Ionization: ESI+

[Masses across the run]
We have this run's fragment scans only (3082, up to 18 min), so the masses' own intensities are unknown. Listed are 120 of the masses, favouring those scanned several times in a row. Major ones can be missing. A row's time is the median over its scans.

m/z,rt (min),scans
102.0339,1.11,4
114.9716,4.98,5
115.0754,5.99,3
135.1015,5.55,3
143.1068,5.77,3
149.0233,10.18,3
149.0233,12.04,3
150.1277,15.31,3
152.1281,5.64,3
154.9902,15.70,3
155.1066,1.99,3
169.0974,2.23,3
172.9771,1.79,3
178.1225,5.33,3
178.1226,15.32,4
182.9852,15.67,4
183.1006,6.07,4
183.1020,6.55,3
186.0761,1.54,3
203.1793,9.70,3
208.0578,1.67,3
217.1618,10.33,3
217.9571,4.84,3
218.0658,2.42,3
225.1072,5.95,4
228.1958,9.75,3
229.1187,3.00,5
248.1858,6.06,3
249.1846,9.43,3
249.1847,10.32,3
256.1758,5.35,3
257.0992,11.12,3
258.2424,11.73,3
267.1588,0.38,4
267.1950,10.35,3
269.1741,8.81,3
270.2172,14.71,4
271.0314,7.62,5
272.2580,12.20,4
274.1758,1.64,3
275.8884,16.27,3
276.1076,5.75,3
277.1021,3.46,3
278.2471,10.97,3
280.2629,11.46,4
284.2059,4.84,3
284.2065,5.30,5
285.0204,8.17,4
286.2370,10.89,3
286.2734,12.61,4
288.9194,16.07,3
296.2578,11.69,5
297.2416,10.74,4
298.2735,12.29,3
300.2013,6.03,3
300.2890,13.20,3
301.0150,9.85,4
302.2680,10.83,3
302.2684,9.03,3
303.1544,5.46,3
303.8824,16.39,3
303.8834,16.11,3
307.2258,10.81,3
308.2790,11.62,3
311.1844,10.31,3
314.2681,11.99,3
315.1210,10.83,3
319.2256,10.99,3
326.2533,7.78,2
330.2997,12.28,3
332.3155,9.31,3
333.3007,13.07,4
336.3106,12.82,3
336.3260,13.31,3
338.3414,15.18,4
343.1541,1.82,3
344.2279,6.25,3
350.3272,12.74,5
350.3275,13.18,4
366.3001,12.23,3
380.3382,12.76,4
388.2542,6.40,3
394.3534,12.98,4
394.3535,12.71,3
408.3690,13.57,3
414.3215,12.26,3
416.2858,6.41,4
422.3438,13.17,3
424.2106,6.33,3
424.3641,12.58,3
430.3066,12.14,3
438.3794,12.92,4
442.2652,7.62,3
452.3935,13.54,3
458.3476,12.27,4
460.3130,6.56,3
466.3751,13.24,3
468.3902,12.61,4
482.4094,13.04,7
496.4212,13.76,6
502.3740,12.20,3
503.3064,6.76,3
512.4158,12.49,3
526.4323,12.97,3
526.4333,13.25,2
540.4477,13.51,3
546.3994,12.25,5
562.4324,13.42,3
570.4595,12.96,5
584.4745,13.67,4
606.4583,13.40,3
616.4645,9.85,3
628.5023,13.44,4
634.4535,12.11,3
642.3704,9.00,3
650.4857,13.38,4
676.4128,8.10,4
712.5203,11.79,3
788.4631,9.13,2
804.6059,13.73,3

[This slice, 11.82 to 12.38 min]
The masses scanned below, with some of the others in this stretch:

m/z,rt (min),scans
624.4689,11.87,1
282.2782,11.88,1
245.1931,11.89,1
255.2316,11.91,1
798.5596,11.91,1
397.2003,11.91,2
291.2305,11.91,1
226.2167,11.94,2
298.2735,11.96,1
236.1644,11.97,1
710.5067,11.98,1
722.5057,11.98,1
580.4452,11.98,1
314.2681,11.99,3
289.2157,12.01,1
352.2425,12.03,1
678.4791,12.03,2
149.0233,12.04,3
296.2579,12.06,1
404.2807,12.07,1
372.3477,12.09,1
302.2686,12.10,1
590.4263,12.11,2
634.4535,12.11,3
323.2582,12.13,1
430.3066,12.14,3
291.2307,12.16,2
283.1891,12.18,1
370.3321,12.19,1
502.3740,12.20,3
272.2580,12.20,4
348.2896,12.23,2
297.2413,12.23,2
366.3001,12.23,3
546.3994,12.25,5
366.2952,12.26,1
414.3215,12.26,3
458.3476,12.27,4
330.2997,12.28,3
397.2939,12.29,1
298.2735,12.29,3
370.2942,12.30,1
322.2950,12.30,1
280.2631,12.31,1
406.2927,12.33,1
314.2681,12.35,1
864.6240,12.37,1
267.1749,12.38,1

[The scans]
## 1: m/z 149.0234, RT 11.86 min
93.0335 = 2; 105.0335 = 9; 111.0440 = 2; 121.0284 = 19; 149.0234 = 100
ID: The ion is C8H5O3+. Estimated probability 1.00.
Peak assignments: 93.0335 C6H5O+; 105.0335 C7H5O+; 121.0284 C7H5O2+; 149.0234 precursor

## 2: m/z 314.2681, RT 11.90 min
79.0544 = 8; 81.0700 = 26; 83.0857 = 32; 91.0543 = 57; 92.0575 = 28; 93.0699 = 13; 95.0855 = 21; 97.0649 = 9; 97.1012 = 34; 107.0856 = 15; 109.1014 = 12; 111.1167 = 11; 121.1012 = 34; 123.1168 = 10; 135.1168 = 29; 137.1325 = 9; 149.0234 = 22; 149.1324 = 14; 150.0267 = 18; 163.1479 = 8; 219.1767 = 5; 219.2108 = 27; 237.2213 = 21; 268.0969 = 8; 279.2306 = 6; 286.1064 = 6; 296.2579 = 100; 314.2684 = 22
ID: The ion is C18H36NO3+. Estimated probability 1.00.
Candidates for C18H32O3 [M+NH4]+, with the chance of each: acetyl (Z)-hexadec-9-enoate, CCCCCCC=CCCCCCCCC(=O)OC(C)=O 20%; something else 80%
Peak assignments: 79.0544 C6H7+; 81.0700 C6H9+; 83.0857 C6H11+; 91.0543 C7H7+; 93.0699 C7H9+; 95.0855 C7H11+; 97.0649 C6H9O+; 97.1012 C7H13+; 107.0856 C8H11+; 109.1014 C8H13+; 111.1167 C8H15+; 121.1012 C9H13+; 123.1168 C9H15+; 135.1168 C10H15+; 137.1325 C10H17+; 149.1324 C11H17+; 163.1479 C12H19+; 219.2108 C16H27+; 237.2213 C16H29O+; 279.2306 C18H31O2+; 296.2579 C18H34NO2+; 314.2684 precursor

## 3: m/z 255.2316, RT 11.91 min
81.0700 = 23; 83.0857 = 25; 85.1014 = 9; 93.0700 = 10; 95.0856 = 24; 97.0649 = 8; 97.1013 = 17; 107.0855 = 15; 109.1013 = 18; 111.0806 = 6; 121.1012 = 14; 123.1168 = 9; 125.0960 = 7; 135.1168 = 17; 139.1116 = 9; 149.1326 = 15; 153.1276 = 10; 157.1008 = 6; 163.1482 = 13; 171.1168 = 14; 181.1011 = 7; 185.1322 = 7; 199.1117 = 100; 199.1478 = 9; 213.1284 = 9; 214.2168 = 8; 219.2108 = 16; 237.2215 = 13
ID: The ion is C16H31O2+. Estimated probability 1.00.
Peak assignments: 81.0700 C6H9+; 83.0857 C6H11+; 85.1014 C6H13+; 93.0700 C7H9+; 95.0856 C7H11+; 97.0649 C6H9O+; 97.1013 C7H13+; 107.0855 C8H11+; 109.1013 C8H13+; 111.0806 C7H11O+; 121.1012 C9H13+; 123.1168 C9H15+; 125.0960 C8H13O+; 135.1168 C10H15+; 139.1116 C9H15O+; 153.1276 C10H17O+; 219.2108 C16H27+; 237.2215 C16H29O+

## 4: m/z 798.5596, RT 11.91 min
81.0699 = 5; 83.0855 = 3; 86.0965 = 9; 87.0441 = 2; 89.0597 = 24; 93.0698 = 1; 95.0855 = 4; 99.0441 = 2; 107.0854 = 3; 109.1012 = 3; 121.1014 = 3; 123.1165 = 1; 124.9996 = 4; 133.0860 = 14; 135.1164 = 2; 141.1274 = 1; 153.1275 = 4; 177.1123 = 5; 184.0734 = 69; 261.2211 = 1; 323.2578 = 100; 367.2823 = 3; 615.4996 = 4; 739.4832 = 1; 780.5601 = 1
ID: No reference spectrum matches. Formula: undetermined. Low-mass fragments fit 89.0597 C4H9O2+, 86.0965 C5H12N+. Commonly read as 89.0597 (polyethylene glycol unit), though other structures fit.

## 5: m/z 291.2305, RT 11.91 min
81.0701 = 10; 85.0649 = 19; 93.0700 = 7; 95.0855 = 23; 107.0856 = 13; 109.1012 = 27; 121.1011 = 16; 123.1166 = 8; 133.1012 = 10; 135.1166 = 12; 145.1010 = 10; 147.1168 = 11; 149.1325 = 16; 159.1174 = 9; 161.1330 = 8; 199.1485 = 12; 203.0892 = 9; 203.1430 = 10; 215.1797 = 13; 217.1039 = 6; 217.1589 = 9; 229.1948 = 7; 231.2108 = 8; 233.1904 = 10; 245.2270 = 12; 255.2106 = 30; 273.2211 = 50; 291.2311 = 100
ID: The ion is C19H31O2+. Estimated probability 1.00.
Candidates for C19H30O2 [M+H]+, with the chance of each: Androsterone, CC12CCC3C(CCC4CC(O)CCC43C)C1CCC2=O 10%; something else 90%
Peak assignments: 81.0701 C6H9+; 85.0649 C5H9O+; 93.0700 C7H9+; 95.0855 C7H11+; 107.0856 C8H11+; 109.1012 C8H13+; 121.1011 C9H13+; 123.1166 C9H15+; 133.1012 C10H13+; 135.1166 C10H15+; 145.1010 C11H13+; 147.1168 C11H15+; 149.1325 C11H17+; 159.1174 C12H15+; 161.1330 C12H17+; 203.1430 C14H19O+; 215.1797 C16H23+; 217.1589 C15H21O+; 229.1948 C17H25+; 231.2108 C17H27+; 233.1904 C16H25O+; 245.2270 C18H29+; 255.2106 C19H27+; 273.2211 C19H29O+; 291.2311 precursor

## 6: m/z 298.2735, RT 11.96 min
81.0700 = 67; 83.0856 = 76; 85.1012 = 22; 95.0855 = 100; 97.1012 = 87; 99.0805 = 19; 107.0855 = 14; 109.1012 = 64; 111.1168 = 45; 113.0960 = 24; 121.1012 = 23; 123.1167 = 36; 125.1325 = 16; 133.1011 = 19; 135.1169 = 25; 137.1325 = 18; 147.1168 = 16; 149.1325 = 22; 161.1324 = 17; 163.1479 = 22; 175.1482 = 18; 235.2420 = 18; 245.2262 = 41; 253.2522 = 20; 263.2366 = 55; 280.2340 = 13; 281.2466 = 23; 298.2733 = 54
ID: The ion is C18H36NO2+. Estimated probability 1.00.
Peak assignments: 81.0700 C6H9+; 83.0856 C6H11+; 85.1012 C6H13+; 95.0855 C7H11+; 97.1012 C7H13+; 99.0805 C6H11O+; 107.0855 C8H11+; 109.1012 C8H13+; 111.1168 C8H15+; 113.0960 C7H13O+; 121.1012 C9H13+; 123.1167 C9H15+; 125.1325 C9H17+; 133.1011 C10H13+; 135.1169 C10H15+; 137.1325 C10H17+; 147.1168 C11H15+; 149.1325 C11H17+; 161.1324 C12H17+; 163.1479 C12H19+; 235.2420 C17H31+; 245.2262 C18H29+; 253.2522 C17H33O+; 263.2366 C18H31O+; 281.2466 C18H33O2+; 298.2733 precursor

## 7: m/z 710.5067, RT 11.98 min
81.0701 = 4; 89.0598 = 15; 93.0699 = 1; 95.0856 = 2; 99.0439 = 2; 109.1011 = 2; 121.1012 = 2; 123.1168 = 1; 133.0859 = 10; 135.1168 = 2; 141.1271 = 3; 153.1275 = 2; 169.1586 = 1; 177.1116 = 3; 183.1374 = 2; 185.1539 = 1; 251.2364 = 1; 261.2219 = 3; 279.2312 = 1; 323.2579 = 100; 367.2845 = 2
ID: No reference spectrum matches. Formula: undetermined. Low-mass fragments fit 89.0598 C4H9O2+. Commonly read as 89.0598 (polyethylene glycol unit), though other structures fit.

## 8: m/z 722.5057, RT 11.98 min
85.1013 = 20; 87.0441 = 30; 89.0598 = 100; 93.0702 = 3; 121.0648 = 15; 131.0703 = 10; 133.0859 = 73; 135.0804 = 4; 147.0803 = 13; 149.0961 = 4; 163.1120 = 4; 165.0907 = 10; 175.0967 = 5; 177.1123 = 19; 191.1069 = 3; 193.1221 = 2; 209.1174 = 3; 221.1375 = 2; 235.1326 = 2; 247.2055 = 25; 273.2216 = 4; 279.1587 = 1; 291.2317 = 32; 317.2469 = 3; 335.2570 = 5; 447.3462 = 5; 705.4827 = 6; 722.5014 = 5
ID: Tentatively CCCCCCCCCc1ccc(OCCOCCOCCOCCOCCOCCOCCOCCOCCOCCOCCO)cc1 or a related isomer (C37H68O12, [M+NH4]+). Estimated probability 0.52. Class: Phenol ethers.
Candidates for C37H68O12 [M+NH4]+, with the chance of each: CCCCCCCCCc1ccc(OCCOCCOCCOCCOCCOCCOCCOCCOCCOCCOCCO)cc1 37%; CCCCCCC(C)(C)c1ccc(OCCOCCOCCOCCOCCOCCOCCOCCOCCOCCOCCO)cc1 11%; CCC(C)CCC(CC)c1ccc(OCCOCCOCCOCCOCCOCCOCCOCCOCCOCCOCCO)cc1 6%; something else 46%
Peak assignments: 85.1013 C6H13+; 87.0441 C4H7O2+; 89.0598 C4H9O2+; 121.0648 C8H9O+; 131.0703 C6H11O3+; 133.0859 C6H13O3+; 135.0804 C9H11O+; 147.0803 C10H11O+; 149.0961 C10H13O+; 165.0907 C10H13O2+; 175.0967 C8H15O4+; 177.1123 C8H17O4+; 247.2055 C17H27O+; 273.2216 C19H29O+; 291.2317 C19H31O2+; 335.2570 C21H35O3+; 722.5014 precursor

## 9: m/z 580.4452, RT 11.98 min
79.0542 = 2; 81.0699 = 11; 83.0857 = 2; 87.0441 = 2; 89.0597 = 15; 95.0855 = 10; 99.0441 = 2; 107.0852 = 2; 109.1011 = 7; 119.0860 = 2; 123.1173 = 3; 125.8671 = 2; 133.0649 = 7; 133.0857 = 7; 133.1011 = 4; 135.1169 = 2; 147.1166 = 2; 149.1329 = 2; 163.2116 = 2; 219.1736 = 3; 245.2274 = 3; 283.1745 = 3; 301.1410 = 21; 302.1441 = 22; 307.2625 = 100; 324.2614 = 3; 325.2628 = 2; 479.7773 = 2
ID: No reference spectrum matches. Formula: undetermined. Low-mass fragments fit 109.1011 C8H13+, 95.0855 C7H11+, 89.0597 C4H9O2+, 81.0699 C6H9+. Commonly read as 89.0597 (polyethylene glycol unit), though other structures fit.

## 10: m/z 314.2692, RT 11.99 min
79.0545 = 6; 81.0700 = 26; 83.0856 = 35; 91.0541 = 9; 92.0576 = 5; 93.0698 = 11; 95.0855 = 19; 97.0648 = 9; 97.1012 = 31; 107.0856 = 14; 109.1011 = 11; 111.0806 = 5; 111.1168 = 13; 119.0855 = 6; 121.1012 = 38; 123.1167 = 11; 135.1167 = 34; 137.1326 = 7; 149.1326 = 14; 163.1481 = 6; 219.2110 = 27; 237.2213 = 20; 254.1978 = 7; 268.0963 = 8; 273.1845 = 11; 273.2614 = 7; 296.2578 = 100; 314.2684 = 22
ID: The ion is C18H36NO3+. Estimated probability 1.00.
Candidates for C18H32O3 [M+NH4]+, with the chance of each: acetyl (Z)-hexadec-9-enoate, CCCCCCC=CCCCCCCCC(=O)OC(C)=O 20%; something else 80%
Peak assignments: 79.0545 C6H7+; 81.0700 C6H9+; 83.0856 C6H11+; 91.0541 C7H7+; 93.0698 C7H9+; 95.0855 C7H11+; 97.0648 C6H9O+; 97.1012 C7H13+; 107.0856 C8H11+; 109.1011 C8H13+; 111.0806 C7H11O+; 111.1168 C8H15+; 119.0855 C9H11+; 121.1012 C9H13+; 123.1167 C9H15+; 135.1167 C10H15+; 137.1326 C10H17+; 149.1326 C11H17+; 163.1481 C12H19+; 219.2110 C16H27+; 237.2213 C16H29O+; 296.2578 C18H34NO2+; 314.2684 precursor

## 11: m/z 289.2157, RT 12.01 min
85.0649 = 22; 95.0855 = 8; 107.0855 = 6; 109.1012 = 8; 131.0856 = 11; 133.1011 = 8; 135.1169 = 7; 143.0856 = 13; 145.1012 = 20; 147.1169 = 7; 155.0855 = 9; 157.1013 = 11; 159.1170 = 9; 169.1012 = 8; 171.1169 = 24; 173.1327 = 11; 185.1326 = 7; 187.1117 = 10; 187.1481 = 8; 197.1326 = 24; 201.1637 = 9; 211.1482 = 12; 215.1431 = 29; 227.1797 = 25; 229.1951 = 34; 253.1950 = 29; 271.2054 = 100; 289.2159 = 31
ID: The ion is C19H29O2+. Estimated probability 1.00.
Peak assignments: 85.0649 C5H9O+; 95.0855 C7H11+; 107.0855 C8H11+; 109.1012 C8H13+; 131.0856 C10H11+; 133.1011 C10H13+; 135.1169 C10H15+; 143.0856 C11H11+; 145.1012 C11H13+; 147.1169 C11H15+; 155.0855 C12H11+; 157.1013 C12H13+; 159.1170 C12H15+; 171.1169 C13H15+; 173.1327 C13H17+; 185.1326 C14H17+; 187.1117 C13H15O+; 187.1481 C14H19+; 201.1637 C15H21+; 211.1482 C16H19+; 215.1431 C15H19O+; 227.1797 C17H23+; 229.1951 C17H25+; 253.1950 C19H25+; 271.2054 C19H27O+; 289.2159 precursor

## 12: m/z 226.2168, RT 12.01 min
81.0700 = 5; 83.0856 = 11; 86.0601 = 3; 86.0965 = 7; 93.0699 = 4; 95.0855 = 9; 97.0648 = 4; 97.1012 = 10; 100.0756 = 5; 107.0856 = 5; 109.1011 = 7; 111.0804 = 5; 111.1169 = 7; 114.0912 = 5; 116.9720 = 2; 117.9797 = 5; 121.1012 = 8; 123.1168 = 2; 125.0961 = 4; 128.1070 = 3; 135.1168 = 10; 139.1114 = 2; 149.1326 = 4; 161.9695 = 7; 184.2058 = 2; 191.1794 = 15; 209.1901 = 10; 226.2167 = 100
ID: Best ion formula, uncertain: C14H28NO+. Estimated probability 0.85.
Peak assignments: 81.0700 C6H9+; 83.0856 C6H11+; 86.0601 C4H8NO+; 86.0965 C5H12N+; 93.0699 C7H9+; 95.0855 C7H11+; 97.0648 C6H9O+; 97.1012 C7H13+; 100.0756 C5H10NO+; 107.0856 C8H11+; 109.1011 C8H13+; 111.0804 C7H11O+; 111.1169 C8H15+; 114.0912 C6H12NO+; 121.1012 C9H13+; 123.1168 C9H15+; 125.0961 C8H13O+; 128.1070 C7H14NO+; 139.1114 C9H15O+; 149.1326 C11H17+; 184.2058 C12H26N+; 191.1794 C14H23+; 209.1901 C14H25O+; 226.2167 precursor

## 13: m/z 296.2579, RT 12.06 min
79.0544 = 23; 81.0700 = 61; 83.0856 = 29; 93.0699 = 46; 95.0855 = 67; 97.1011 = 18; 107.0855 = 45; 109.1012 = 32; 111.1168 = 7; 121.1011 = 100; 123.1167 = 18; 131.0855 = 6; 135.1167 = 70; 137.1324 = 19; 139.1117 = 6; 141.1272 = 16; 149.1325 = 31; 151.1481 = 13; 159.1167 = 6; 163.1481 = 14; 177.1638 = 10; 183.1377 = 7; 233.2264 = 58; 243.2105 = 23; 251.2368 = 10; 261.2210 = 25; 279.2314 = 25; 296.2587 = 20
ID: The ion is C18H34NO2+. Estimated probability 0.99.
Peak assignments: 79.0544 C6H7+; 81.0700 C6H9+; 83.0856 C6H11+; 93.0699 C7H9+; 95.0855 C7H11+; 97.1011 C7H13+; 107.0855 C8H11+; 109.1012 C8H13+; 111.1168 C8H15+; 121.1011 C9H13+; 123.1167 C9H15+; 131.0855 C10H11+; 135.1167 C10H15+; 137.1324 C10H17+; 139.1117 C9H15O+; 141.1272 C9H17O+; 149.1325 C11H17+; 151.1481 C11H19+; 159.1167 C12H15+; 163.1481 C12H19+; 177.1638 C13H21+; 183.1377 C11H19O2+; 233.2264 C17H29+; 243.2105 C18H27+; 251.2368 C17H31O+; 261.2210 C18H29O+; 279.2314 C18H31O2+; 296.2587 precursor

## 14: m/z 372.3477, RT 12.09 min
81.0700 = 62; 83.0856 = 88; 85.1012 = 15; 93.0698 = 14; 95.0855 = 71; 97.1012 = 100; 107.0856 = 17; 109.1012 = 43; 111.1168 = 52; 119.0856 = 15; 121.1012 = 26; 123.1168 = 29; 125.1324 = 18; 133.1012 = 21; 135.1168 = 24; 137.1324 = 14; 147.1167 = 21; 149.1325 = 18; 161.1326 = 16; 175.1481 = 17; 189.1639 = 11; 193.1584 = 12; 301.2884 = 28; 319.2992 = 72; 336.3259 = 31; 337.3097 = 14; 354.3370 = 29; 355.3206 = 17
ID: The ion is C22H46NO3+. Estimated probability 1.00.
Peak assignments: 81.0700 C6H9+; 83.0856 C6H11+; 85.1012 C6H13+; 93.0698 C7H9+; 95.0855 C7H11+; 97.1012 C7H13+; 107.0856 C8H11+; 109.1012 C8H13+; 111.1168 C8H15+; 119.0856 C9H11+; 121.1012 C9H13+; 123.1168 C9H15+; 125.1324 C9H17+; 133.1012 C10H13+; 135.1168 C10H15+; 137.1324 C10H17+; 147.1167 C11H15+; 149.1325 C11H17+; 161.1326 C12H17+; 175.1481 C13H19+; 189.1639 C14H21+; 193.1584 C13H21O+; 301.2884 C22H37+; 319.2992 C22H39O+; 336.3259 C22H42NO+; 337.3097 C22H41O2+; 354.3370 C22H44NO2+; 355.3206 C22H43O3+

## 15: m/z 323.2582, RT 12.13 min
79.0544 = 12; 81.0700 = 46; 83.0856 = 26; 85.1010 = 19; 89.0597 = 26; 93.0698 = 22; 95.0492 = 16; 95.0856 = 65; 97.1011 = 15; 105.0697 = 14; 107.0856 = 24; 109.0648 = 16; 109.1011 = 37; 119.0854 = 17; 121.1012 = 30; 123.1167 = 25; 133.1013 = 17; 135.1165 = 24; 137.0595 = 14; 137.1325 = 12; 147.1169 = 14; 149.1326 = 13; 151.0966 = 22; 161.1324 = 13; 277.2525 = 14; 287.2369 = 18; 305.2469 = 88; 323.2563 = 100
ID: The ion is C20H35O3+. Estimated probability 1.00.
Candidates for C20H34O3 [M+H]+, with the chance of each: 7-(5-heptyl-3,4-dimethylfuran-2-yl)heptanoic acid, CCCCCCCc1oc(CCCCCCC(=O)O)c(C)c1C 21%; 7-(5-nonylfuran-2-yl)heptanoic acid, CCCCCCCCCc1ccc(CCCCCCC(=O)O)o1 5%; 9-(5-hexyl-3-methylfuran-2-yl)nonanoic acid, CCCCCCc1cc(C)c(CCCCCCCCC(=O)O)o1 3%; something else 71%
Peak assignments: 79.0544 C6H7+; 81.0700 C6H9+; 83.0856 C6H11+; 85.1010 C6H13+; 93.0698 C7H9+; 95.0492 C6H7O+; 95.0856 C7H11+; 97.1011 C7H13+; 105.0697 C8H9+; 107.0856 C8H11+; 109.0648 C7H9O+; 109.1011 C8H13+; 119.0854 C9H11+; 121.1012 C9H13+; 123.1167 C9H15+; 133.1013 C10H13+; 135.1165 C10H15+; 137.0595 C8H9O2+; 137.1325 C10H17+; 147.1169 C11H15+; 149.1326 C11H17+; 161.1324 C12H17+; 277.2525 C19H33O+; 287.2369 C20H31O+; 305.2469 C20H33O2+; 323.2563 precursor

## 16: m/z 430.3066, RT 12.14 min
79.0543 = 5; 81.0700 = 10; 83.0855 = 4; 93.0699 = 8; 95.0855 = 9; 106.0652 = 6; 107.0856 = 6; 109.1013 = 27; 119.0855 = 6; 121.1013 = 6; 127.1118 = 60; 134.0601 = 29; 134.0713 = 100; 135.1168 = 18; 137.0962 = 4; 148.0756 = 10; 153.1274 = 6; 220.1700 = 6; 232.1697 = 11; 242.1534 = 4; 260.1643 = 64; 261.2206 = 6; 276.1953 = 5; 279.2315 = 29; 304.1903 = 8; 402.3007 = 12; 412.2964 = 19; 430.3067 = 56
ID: C25H40N3O3+ fits the precursor's mass; [M+H]+ of C25H39N3O3. Structure not assigned.
Peak assignments: 79.0543 C6H7+; 81.0700 C6H9+; 83.0855 C6H11+; 93.0699 C7H9+; 95.0855 C7H11+; 106.0652 C7H8N+; 107.0856 C8H11+; 109.1013 C8H13+; 119.0855 C9H11+; 121.1013 C9H13+; 127.1118 C8H15O+; 134.0601 C8H8NO+; 134.0713 C7H8N3+; 135.1168 C10H15+; 137.0962 C9H13O+; 148.0756 C9H10NO+; 153.1274 C10H17O+; 220.1700 C14H22NO+; 232.1697 C15H22NO+; 242.1534 C16H20NO+; 260.1643 C16H22NO2+; 261.2206 C18H29O+; 276.1953 C17H26NO2+; 279.2315 C18H31O2+; 304.1903 C18H26NO3+; 412.2964 C25H38N3O2+; 430.3067 precursor

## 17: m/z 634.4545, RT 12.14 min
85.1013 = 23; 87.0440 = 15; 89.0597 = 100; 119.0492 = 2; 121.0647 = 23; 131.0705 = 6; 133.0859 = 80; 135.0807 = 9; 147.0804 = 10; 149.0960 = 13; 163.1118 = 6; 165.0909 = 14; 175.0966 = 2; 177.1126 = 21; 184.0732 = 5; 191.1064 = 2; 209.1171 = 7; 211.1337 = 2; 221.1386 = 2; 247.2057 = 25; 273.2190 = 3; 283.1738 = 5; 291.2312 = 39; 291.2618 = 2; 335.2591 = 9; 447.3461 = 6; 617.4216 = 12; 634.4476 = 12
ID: Level 2: Nonoxynol-9 | C33H60O10 | [M+NH4]+ | CCCCCCCCCc1ccc(OCCOCCOCCOCCOCCOCCOCCOCCOCCO)cc1.
Peak assignments: 85.1013 C6H13+; 87.0440 C4H7O2+; 89.0597 C4H9O2+; 119.0492 C8H7O+; 121.0647 C8H9O+; 131.0705 C6H11O3+; 133.0859 C6H13O3+; 135.0807 C9H11O+; 147.0804 C10H11O+; 149.0960 C10H13O+; 163.1118 C11H15O+; 165.0909 C10H13O2+; 175.0966 C8H15O4+; 177.1126 C8H17O4+; 191.1064 C12H15O2+; 209.1171 C12H17O3+; 211.1337 C12H19O3+; 221.1386 C10H21O5+; 247.2057 C17H27O+; 291.2312 C19H31O2+; 335.2591 C21H35O3+; 634.4476 precursor

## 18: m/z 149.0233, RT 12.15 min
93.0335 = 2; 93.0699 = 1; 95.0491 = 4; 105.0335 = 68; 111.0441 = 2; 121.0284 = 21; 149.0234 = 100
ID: The ion is C8H5O3+. Estimated probability 1.00.
Peak assignments: 105.0335 C7H5O+; 121.0284 C7H5O2+; 149.0234 precursor

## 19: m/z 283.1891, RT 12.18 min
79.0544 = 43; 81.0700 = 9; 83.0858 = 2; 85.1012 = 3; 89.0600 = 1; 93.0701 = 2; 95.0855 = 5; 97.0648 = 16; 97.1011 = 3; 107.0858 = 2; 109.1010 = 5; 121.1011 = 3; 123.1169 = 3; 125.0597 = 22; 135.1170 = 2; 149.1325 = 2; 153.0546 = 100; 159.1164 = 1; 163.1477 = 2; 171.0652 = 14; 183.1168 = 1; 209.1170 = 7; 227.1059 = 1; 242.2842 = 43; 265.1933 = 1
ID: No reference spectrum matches. Formula: undetermined. Low-mass fragments fit 95.0855 C7H11+, 81.0700 C6H9+, 79.0544 C6H7+.

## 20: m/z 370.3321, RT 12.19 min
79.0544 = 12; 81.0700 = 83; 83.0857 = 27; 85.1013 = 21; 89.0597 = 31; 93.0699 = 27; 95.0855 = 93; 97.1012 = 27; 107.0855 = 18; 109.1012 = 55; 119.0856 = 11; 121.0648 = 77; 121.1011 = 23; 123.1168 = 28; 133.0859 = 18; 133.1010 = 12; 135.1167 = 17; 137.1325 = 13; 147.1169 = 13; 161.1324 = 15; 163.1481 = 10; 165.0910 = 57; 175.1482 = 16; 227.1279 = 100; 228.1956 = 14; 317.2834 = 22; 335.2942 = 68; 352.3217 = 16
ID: The ion is C22H44NO3+. Estimated probability 0.99.
Peak assignments: 79.0544 C6H7+; 81.0700 C6H9+; 83.0857 C6H11+; 85.1013 C6H13+; 93.0699 C7H9+; 95.0855 C7H11+; 97.1012 C7H13+; 107.0855 C8H11+; 109.1012 C8H13+; 119.0856 C9H11+; 121.0648 C8H9O+; 121.1011 C9H13+; 123.1168 C9H15+; 133.1010 C10H13+; 135.1167 C10H15+; 137.1325 C10H17+; 147.1169 C11H15+; 161.1324 C12H17+; 163.1481 C12H19+; 165.0910 C10H13O2+; 175.1482 C13H19+; 228.1956 C13H26NO2+; 317.2834 C22H37O+; 335.2942 C22H39O2+; 352.3217 C22H42NO2+

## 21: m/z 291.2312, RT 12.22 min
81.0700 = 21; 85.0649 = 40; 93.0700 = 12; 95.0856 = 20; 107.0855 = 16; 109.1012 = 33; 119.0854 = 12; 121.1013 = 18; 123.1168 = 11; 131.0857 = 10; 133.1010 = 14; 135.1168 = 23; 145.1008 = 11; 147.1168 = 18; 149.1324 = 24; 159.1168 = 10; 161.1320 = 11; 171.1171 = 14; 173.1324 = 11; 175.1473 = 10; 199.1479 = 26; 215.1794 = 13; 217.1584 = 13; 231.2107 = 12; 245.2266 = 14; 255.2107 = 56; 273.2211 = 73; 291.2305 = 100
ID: The ion is C19H31O2+. Estimated probability 1.00.
Peak assignments: 81.0700 C6H9+; 85.0649 C5H9O+; 93.0700 C7H9+; 95.0856 C7H11+; 107.0855 C8H11+; 109.1012 C8H13+; 119.0854 C9H11+; 121.1013 C9H13+; 123.1168 C9H15+; 131.0857 C10H11+; 133.1010 C10H13+; 135.1168 C10H15+; 145.1008 C11H13+; 147.1168 C11H15+; 149.1324 C11H17+; 159.1168 C12H15+; 161.1320 C12H17+; 173.1324 C13H17+; 175.1473 C13H19+; 215.1794 C16H23+; 217.1584 C15H21O+; 231.2107 C17H27+; 245.2266 C18H29+; 255.2107 C19H27+; 273.2211 C19H29O+; 291.2305 precursor

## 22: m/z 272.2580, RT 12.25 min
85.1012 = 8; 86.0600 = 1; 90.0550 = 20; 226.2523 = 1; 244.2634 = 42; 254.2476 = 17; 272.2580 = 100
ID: C16H34NO2+; most likely C16H33NO2 as [M+H]+. No structure assigned. Estimated probability 0.82.
Peak assignments: 85.1012 C6H13+; 90.0550 C3H8NO2+; 244.2634 C15H34NO+; 254.2476 C16H32NO+; 272.2580 precursor

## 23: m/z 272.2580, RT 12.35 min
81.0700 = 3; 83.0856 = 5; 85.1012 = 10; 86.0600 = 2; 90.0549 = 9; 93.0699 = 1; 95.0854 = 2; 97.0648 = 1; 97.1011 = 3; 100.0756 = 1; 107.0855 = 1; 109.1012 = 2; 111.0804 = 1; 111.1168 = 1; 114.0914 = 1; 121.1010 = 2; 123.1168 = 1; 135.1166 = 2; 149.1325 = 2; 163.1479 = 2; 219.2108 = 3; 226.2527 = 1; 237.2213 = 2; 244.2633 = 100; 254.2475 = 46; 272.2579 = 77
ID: C16H34NO2+; most likely C16H33NO2 as [M+H]+. No structure assigned. Estimated probability 0.82.
Peak assignments: 83.0856 C6H11+; 85.1012 C6H13+; 90.0549 C3H8NO2+; 244.2633 C15H34NO+; 254.2475 C16H32NO+; 272.2579 precursor

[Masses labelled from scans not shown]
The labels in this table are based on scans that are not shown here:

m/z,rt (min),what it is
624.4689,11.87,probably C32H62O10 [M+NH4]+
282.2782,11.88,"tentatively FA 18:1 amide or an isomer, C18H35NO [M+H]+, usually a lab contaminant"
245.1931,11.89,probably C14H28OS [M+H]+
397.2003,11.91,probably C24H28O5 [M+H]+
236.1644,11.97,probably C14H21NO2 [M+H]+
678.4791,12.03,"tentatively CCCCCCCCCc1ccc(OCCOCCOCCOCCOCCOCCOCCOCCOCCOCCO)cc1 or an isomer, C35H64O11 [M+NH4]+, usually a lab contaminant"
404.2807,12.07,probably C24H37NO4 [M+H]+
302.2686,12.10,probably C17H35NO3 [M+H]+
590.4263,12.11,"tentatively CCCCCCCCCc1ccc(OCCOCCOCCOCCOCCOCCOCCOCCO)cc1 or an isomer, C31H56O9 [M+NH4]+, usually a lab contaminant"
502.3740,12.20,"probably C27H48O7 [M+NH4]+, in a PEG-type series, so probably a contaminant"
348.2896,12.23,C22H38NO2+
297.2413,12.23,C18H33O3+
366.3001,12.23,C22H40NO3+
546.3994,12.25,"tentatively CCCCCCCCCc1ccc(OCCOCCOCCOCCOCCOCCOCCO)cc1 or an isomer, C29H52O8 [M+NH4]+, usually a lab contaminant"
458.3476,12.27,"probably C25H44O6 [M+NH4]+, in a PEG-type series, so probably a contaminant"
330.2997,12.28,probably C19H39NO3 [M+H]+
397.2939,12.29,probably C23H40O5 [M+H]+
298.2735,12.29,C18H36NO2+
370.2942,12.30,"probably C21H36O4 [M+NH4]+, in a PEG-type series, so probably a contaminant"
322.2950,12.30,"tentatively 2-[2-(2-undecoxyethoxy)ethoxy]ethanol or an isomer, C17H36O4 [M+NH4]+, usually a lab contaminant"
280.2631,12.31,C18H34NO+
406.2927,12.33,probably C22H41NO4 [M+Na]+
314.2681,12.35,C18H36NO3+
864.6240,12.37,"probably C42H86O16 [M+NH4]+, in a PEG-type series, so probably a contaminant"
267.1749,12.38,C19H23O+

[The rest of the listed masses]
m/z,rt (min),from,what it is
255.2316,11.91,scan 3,C16H31O2+
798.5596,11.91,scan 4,unknown
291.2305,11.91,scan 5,C19H31O2+
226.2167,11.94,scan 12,tentatively C14H28NO+
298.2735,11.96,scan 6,C18H36NO2+
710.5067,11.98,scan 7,unknown
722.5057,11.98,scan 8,"tentatively CCCCCCCCCc1ccc(OCCOCCOCCOCCOCCOCCOCCOCCOCCOCCOCCO)cc1 or an isomer, C37H68O12 [M+NH4]+, usually a lab contaminant"
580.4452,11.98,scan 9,unknown
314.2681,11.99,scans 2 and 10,C18H36NO3+
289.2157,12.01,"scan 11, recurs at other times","C19H29O2+ (perhaps background, or a peak's tail)"
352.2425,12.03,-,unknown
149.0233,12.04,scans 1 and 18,C8H5O3+
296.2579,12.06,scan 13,C18H34NO2+
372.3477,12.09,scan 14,C22H46NO3+
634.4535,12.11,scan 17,"putatively Nonoxynol-9, C33H60O10 [M+NH4]+, usually a lab contaminant"
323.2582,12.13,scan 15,C20H35O3+
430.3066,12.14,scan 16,probably C25H39N3O3 [M+H]+
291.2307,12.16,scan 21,C19H31O2+
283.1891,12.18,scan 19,unknown
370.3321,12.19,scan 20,C22H44NO3+
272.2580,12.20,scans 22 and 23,probably C16H33NO2 [M+H]+
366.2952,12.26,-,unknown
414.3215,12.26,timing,probably [M+NH4]+ of the molecule that gives 397.2939 (C23H40O5)

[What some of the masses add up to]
- At 12.29 min, 2 masses probably come from one molecule, C23H40O5: 397.2939 [M+H]+ and 414.3215 [M+NH4]+.